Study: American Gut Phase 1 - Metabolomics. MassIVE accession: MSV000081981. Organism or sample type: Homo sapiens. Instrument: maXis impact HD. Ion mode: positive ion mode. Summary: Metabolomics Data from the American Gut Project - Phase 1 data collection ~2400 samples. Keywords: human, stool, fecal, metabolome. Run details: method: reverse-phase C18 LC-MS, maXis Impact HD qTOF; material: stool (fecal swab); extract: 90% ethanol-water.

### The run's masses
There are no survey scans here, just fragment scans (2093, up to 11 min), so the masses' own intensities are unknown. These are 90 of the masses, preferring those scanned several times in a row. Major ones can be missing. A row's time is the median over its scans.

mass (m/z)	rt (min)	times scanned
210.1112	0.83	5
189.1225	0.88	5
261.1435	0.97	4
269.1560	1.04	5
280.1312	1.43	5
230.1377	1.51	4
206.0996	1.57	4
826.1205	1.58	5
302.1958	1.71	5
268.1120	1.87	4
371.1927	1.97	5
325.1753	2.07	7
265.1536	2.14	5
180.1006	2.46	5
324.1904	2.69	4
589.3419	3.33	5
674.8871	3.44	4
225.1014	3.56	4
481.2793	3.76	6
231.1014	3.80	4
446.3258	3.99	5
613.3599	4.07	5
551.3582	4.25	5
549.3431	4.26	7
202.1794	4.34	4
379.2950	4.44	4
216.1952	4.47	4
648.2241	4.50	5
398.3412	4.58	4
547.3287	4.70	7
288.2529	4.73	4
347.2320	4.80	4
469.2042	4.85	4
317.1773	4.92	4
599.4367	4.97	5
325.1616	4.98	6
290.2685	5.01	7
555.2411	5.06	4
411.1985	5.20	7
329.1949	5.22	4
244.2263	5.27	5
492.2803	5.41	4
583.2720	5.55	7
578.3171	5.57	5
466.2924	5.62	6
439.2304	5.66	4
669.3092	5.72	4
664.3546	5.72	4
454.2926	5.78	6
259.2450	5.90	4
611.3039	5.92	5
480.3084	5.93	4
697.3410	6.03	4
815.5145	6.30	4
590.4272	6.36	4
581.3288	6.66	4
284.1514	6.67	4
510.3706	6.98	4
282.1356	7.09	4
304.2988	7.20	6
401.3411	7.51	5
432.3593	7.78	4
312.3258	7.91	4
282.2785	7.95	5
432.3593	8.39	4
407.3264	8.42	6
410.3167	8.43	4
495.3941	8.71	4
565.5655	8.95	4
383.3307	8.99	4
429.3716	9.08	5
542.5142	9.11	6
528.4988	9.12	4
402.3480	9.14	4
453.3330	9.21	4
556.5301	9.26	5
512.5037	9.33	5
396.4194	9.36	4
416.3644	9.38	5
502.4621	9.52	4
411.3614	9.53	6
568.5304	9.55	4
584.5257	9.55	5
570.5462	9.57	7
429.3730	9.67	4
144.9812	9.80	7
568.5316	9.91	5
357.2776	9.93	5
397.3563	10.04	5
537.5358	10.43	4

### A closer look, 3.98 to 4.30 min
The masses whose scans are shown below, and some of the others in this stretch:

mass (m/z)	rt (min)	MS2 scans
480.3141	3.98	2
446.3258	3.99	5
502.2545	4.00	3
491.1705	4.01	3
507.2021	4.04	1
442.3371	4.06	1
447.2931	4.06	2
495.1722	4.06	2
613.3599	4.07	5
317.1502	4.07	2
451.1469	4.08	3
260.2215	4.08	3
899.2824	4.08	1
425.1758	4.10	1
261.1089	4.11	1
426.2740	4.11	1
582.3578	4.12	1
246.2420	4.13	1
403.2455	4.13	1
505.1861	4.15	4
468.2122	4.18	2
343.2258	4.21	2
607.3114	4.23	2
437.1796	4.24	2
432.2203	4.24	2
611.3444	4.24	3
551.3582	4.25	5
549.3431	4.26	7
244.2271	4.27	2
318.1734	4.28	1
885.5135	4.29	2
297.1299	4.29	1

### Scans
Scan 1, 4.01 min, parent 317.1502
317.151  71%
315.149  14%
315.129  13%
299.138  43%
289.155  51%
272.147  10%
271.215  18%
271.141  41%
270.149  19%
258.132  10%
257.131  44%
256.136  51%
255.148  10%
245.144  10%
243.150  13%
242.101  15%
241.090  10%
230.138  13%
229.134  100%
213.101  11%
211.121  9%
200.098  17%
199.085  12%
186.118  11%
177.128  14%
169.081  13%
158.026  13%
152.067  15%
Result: Losses from the precursor: H2O to 299.138, CO to 289.155, C2H2O3 to 243.150. Formula: undetermined. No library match.

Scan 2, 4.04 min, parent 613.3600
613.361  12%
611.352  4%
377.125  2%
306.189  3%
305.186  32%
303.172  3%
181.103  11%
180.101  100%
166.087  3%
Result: Ion C33H49N4O7+, likely [M+H]+ of C33H48N4O7; structure open. Estimated probability 0.70. Likely class: Tetrapyrroles and derivatives.
Peak assignments: m/z 613.361 C33H49N4O7+ (precursor) | m/z 305.186 C17H25N2O3+ | m/z 180.101 C10H14NO2+

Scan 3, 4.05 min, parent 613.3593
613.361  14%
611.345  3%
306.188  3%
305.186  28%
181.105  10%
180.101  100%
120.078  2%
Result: Best ion formula, uncertain: C33H49N4O7+. Estimated probability 0.70. Likely class: Tetrapyrroles and derivatives.
Peak assignments: m/z 613.361 C33H49N4O7+ (precursor) | m/z 180.101 C10H14NO2+

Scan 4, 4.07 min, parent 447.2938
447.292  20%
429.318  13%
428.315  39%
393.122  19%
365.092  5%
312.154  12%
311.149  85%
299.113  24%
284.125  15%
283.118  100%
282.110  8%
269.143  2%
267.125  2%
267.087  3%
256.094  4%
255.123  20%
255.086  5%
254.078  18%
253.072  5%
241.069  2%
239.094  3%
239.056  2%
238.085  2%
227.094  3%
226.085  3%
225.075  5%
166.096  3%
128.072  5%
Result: Best ion formula, uncertain: C21H44NaO8+. Another ion of the same compound would help confirm this. Some main peaks are unassigned, so the spectrum may be mixed.

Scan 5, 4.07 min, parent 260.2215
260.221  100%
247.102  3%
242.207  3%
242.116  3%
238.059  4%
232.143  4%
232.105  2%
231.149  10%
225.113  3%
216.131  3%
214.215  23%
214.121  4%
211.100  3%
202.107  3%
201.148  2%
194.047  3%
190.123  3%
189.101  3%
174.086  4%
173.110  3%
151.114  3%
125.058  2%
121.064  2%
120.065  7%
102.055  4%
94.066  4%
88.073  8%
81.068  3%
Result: Ion C14H30NO3+, likely [M+H]+ of C14H29NO3; structure open.

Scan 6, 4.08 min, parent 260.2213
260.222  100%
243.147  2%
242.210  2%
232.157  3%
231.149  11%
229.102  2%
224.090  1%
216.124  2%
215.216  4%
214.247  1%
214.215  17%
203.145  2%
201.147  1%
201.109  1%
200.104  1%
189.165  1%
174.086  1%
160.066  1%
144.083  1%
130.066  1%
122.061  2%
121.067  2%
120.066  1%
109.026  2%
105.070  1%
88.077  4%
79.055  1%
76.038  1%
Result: Ion C14H30NO3+, likely [M+H]+ of C14H29NO3; structure open.

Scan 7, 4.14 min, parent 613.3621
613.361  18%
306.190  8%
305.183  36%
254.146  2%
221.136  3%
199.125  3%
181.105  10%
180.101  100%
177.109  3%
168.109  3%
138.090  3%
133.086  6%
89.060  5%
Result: Best ion formula, uncertain: C33H49N4O7+. Estimated probability 0.70.
Peak assignments: m/z 613.361 C33H49N4O7+ (precursor) | m/z 306.190 C14H28NO6+ | m/z 305.183 C17H25N2O3+ | m/z 180.101 C10H14NO2+

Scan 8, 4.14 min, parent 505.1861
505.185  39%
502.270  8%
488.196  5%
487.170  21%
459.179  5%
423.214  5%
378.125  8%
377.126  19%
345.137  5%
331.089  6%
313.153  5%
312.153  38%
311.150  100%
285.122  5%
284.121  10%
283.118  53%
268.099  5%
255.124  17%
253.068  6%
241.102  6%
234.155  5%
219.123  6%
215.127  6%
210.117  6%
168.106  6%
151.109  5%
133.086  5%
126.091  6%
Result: Best ion formula, uncertain: C22H29N6O6S+. Estimated probability 0.63.
Peak assignments: m/z 505.185 C22H29N6O6S+ (precursor) | m/z 487.170 C22H27N6O5S+ (loss of H2O) | m/z 459.179 C21H27N6O4S+ (loss of CH2O2) | m/z 423.214 C22H27N6O3+ (loss of H2O3S) | m/z 378.125 C21H20N3O2S+ | m/z 268.099 C13H18NO3S+ | m/z 234.155 C8H20N5O3+ | m/z 126.091 C7H12NO+

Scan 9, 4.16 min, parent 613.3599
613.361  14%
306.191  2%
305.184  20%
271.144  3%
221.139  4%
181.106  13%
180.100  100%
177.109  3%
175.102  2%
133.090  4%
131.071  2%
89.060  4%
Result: Best ion formula, uncertain: C33H49N4O7+. Estimated probability 0.70.
Peak assignments: m/z 613.361 C33H49N4O7+ (precursor) | m/z 305.184 C17H25N2O3+ | m/z 180.100 C10H14NO2+

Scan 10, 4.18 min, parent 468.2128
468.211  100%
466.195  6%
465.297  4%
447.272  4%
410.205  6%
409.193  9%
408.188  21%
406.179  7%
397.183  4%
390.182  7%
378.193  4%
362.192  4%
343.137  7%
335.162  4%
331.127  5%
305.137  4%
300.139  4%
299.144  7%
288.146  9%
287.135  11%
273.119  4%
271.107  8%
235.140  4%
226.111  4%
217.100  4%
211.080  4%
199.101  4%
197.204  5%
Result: Best ion formula, uncertain: C25H30N3O6+. A better scan would help confirm this. Estimated probability 0.68.
Peak assignments: m/z 468.211 C25H30N3O6+ (precursor) | m/z 410.205 C23H28N3O4+ (loss of C2H2O2) | m/z 408.188 C23H26N3O4+ (loss of C2H4O2) | m/z 390.182 C23H24N3O3+ (loss of C2H6O3) | m/z 335.162 C22H23O3+ | m/z 331.127 C17H19N2O5+ | m/z 305.137 C17H21O5+ | m/z 300.139 C21H18NO+ | m/z 299.144 C22H19O+ | m/z 271.107 C15H15N2O3+ | m/z 217.100 C17H13+

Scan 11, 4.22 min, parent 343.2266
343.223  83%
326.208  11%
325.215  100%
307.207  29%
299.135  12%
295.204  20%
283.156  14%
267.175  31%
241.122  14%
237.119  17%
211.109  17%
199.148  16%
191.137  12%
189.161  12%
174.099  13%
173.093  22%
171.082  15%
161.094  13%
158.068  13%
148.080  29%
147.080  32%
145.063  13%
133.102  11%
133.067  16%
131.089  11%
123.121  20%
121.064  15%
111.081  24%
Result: Ion formula C22H31O3+; adduct and structure open. Estimated probability 0.99.
Peak assignments: m/z 343.223 C22H31O3+ (precursor) | m/z 325.215 C22H29O2+ (loss of H2O) | m/z 295.204 C21H27O+ (loss of CH4O2) | m/z 267.175 C19H23O+ (loss of C3H8O2) | m/z 241.122 C16H17O2+ | m/z 211.109 C15H15O+ | m/z 199.148 C15H19+ | m/z 161.094 C11H13O+ | m/z 147.080 C10H11O+ | m/z 145.063 C10H9O+ | m/z 133.102 C10H13+ | m/z 121.064 C8H9O+ | m/z 111.081 C7H11O+
Ranked candidates: 0.25 megestrol, CC(=O)C1(O)CCC2C3C=C(C)C4=CC(=O)CCC4(C)C3CCC21C as [M+H]+ | 0.05 CC1(C)C(=O)C=CC2(C)C1CC(O)C1(C)C2CCC23CC21CCC3=O as [M+H]+ | 0.04 Neomacrophorin VII, C=C1CCC2C(C)(C)C(O)CCC2(C)C1CC12OC1C(O)C(C)=CC2=O as [M+H-H2O]+ | 0.66 not listed

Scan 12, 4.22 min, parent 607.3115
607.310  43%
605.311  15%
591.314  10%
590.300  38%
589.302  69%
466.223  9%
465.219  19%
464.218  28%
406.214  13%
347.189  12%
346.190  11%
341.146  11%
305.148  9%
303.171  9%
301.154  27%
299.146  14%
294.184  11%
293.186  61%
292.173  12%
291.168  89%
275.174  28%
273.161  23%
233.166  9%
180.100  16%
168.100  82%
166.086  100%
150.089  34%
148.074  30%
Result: Ion C33H43N4O7+, likely [M+H]+ of C33H42N4O7; structure open. Estimated probability 0.93. Likely class: Tetrapyrroles and derivatives.
Peak assignments: m/z 607.310 C33H43N4O7+ (precursor) | m/z 589.302 C33H41N4O6+ (loss of H2O) | m/z 347.189 C14H27N4O6+ | m/z 346.190 C22H24N3O+ | m/z 305.148 C16H21N2O4+ | m/z 301.154 C17H21N2O3+ | m/z 294.184 C20H24NO+ | m/z 293.186 C16H25N2O3+ | m/z 291.168 C16H23N2O3+ | m/z 275.174 C16H23N2O2+ | m/z 273.161 C21H21+ | m/z 180.100 C10H14NO2+ | m/z 166.086 C9H12NO2+ | m/z 148.074 C9H10NO+

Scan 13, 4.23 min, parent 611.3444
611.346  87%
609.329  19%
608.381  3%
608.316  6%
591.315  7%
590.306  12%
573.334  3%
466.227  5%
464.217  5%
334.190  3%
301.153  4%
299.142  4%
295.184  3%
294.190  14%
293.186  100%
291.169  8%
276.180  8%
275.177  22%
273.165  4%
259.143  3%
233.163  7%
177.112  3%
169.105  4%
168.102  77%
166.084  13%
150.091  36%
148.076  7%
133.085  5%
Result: Ion C33H47N4O7+, likely [M+H]+ of C33H46N4O7; structure open. Estimated probability 0.79. Likely class: Tetrapyrroles and derivatives.
Peak assignments: m/z 611.346 C33H47N4O7+ (precursor) | m/z 466.227 C26H32N3O5+ | m/z 301.153 C17H21N2O3+ | m/z 299.142 C22H19O+ | m/z 293.186 C16H25N2O3+ | m/z 291.169 C16H23N2O3+ | m/z 275.177 C21H23+ | m/z 233.163 C14H21N2O+ | m/z 168.102 C9H14NO2+ | m/z 150.091 C9H12NO+ | m/z 148.076 C9H10NO+

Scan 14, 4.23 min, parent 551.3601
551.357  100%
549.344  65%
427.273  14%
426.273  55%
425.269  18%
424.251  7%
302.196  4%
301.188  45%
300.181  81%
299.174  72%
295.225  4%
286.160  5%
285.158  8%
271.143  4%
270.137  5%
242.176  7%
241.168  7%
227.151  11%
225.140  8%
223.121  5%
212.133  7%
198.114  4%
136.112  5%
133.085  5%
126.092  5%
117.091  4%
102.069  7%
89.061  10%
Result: By mass alone: 136.112 C9H14N+, 117.091 C6H13O2+. Formula: undetermined. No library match.

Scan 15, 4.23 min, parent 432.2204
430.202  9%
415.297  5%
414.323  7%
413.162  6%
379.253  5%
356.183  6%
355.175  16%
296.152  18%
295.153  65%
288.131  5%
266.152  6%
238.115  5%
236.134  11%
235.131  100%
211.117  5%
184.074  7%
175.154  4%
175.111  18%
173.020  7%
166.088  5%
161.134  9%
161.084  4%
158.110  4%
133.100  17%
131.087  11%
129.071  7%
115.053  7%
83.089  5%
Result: Ion C20H34NO9+, likely [M+NH4]+ of C20H30O9; structure open. Estimated probability 0.93. Likely class: Carboxylic acids and derivatives.
Peak assignments: m/z 355.175 C18H27O7+ (loss of C2H7NO2) | m/z 295.153 C16H23O5+ | m/z 266.152 C18H20NO+ | m/z 235.131 C14H19O3+ | m/z 211.117 C8H19O6+ | m/z 175.111 C12H15O+ | m/z 133.100 C10H13+ | m/z 115.053 C9H7+
Ranked candidates for C20H30O9 [M+NH4]+: 0.13 C=C(CCOC(C)=O)CC1CC(OC(C)=O)C(OC(C)=O)C(CCOC(C)=O)O1 | 0.03 CC(=O)OC(C)C(OC(C)=O)C(OC(C)=O)C(CCC1CCCC1=O)OC(C)=O (in silico) | 0.84 not listed

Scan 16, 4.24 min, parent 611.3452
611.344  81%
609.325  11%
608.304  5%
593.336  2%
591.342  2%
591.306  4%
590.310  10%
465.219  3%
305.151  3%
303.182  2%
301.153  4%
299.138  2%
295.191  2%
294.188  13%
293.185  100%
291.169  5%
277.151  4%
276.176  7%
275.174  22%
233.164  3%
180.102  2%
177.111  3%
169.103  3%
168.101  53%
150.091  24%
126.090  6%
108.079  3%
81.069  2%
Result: Ion C33H47N4O7+, likely [M+H]+ of C33H46N4O7; structure open. Estimated probability 0.80. Likely class: Tetrapyrroles and derivatives.
Peak assignments: m/z 611.344 C33H47N4O7+ (precursor) | m/z 293.185 C16H25N2O3+ | m/z 291.169 C16H23N2O3+ | m/z 275.174 C16H23N2O2+ | m/z 168.101 C9H14NO2+ | m/z 150.091 C9H12NO+ | m/z 126.090 C7H12NO+

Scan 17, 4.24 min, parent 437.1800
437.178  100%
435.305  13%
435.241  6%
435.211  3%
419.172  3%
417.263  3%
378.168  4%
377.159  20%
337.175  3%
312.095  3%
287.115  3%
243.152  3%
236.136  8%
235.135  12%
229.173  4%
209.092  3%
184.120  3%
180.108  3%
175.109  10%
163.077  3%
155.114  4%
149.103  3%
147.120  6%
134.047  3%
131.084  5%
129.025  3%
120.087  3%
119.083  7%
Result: Ion formula C20H30NaO9+; adduct and structure open. A better scan would help confirm this.

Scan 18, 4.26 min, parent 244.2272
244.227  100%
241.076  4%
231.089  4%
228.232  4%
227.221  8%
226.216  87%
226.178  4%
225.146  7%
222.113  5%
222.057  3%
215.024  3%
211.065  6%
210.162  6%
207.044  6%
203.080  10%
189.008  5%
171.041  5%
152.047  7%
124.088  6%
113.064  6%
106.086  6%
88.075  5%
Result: Ion C14H30NO2+, likely [M+H]+ of C14H29NO2; structure open. Estimated probability 0.86.
Peak assignments: m/z 244.227 C14H30NO2+ (precursor) | m/z 226.216 C14H28NO+ (loss of H2O) | m/z 106.086 C4H12NO2+ | m/z 88.075 C4H10NO+
Ranked candidates for C14H29NO2 [M+H]+: 0.13 3-dehydrotetradecasphinganine, CCCCCCCCCCCC(=O)C(N)CO | 0.04 CCCCCCC(O)CCCN1CCOCC1 (in silico) | 0.83 not listed

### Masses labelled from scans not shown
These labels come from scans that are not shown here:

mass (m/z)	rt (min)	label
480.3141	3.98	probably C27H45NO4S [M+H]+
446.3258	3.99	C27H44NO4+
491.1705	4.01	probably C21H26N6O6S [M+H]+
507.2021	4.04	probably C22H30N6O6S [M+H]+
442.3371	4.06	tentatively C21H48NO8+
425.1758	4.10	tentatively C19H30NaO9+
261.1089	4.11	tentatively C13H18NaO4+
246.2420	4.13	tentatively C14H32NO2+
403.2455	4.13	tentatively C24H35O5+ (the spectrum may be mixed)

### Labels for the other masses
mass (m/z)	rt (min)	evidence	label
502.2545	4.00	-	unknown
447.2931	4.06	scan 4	tentatively C21H44NaO8+ (the spectrum may be mixed)
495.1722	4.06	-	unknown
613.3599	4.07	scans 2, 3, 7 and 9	probably C33H48N4O7 [M+H]+
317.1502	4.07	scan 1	unknown
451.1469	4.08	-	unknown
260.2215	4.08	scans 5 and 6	probably C14H29NO3 [M+H]+
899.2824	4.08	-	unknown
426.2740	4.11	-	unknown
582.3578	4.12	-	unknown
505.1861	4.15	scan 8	tentatively C22H29N6O6S+
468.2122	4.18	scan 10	tentatively C25H30N3O6+
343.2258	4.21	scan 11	C22H31O3+
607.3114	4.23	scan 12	probably C33H42N4O7 [M+H]+
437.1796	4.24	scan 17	probably C20H30NaO9+
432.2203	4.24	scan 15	probably C20H30O9 [M+NH4]+
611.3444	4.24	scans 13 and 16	probably C33H46N4O7 [M+H]+
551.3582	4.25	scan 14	unknown
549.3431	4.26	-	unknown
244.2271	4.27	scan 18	probably C14H29NO2 [M+H]+
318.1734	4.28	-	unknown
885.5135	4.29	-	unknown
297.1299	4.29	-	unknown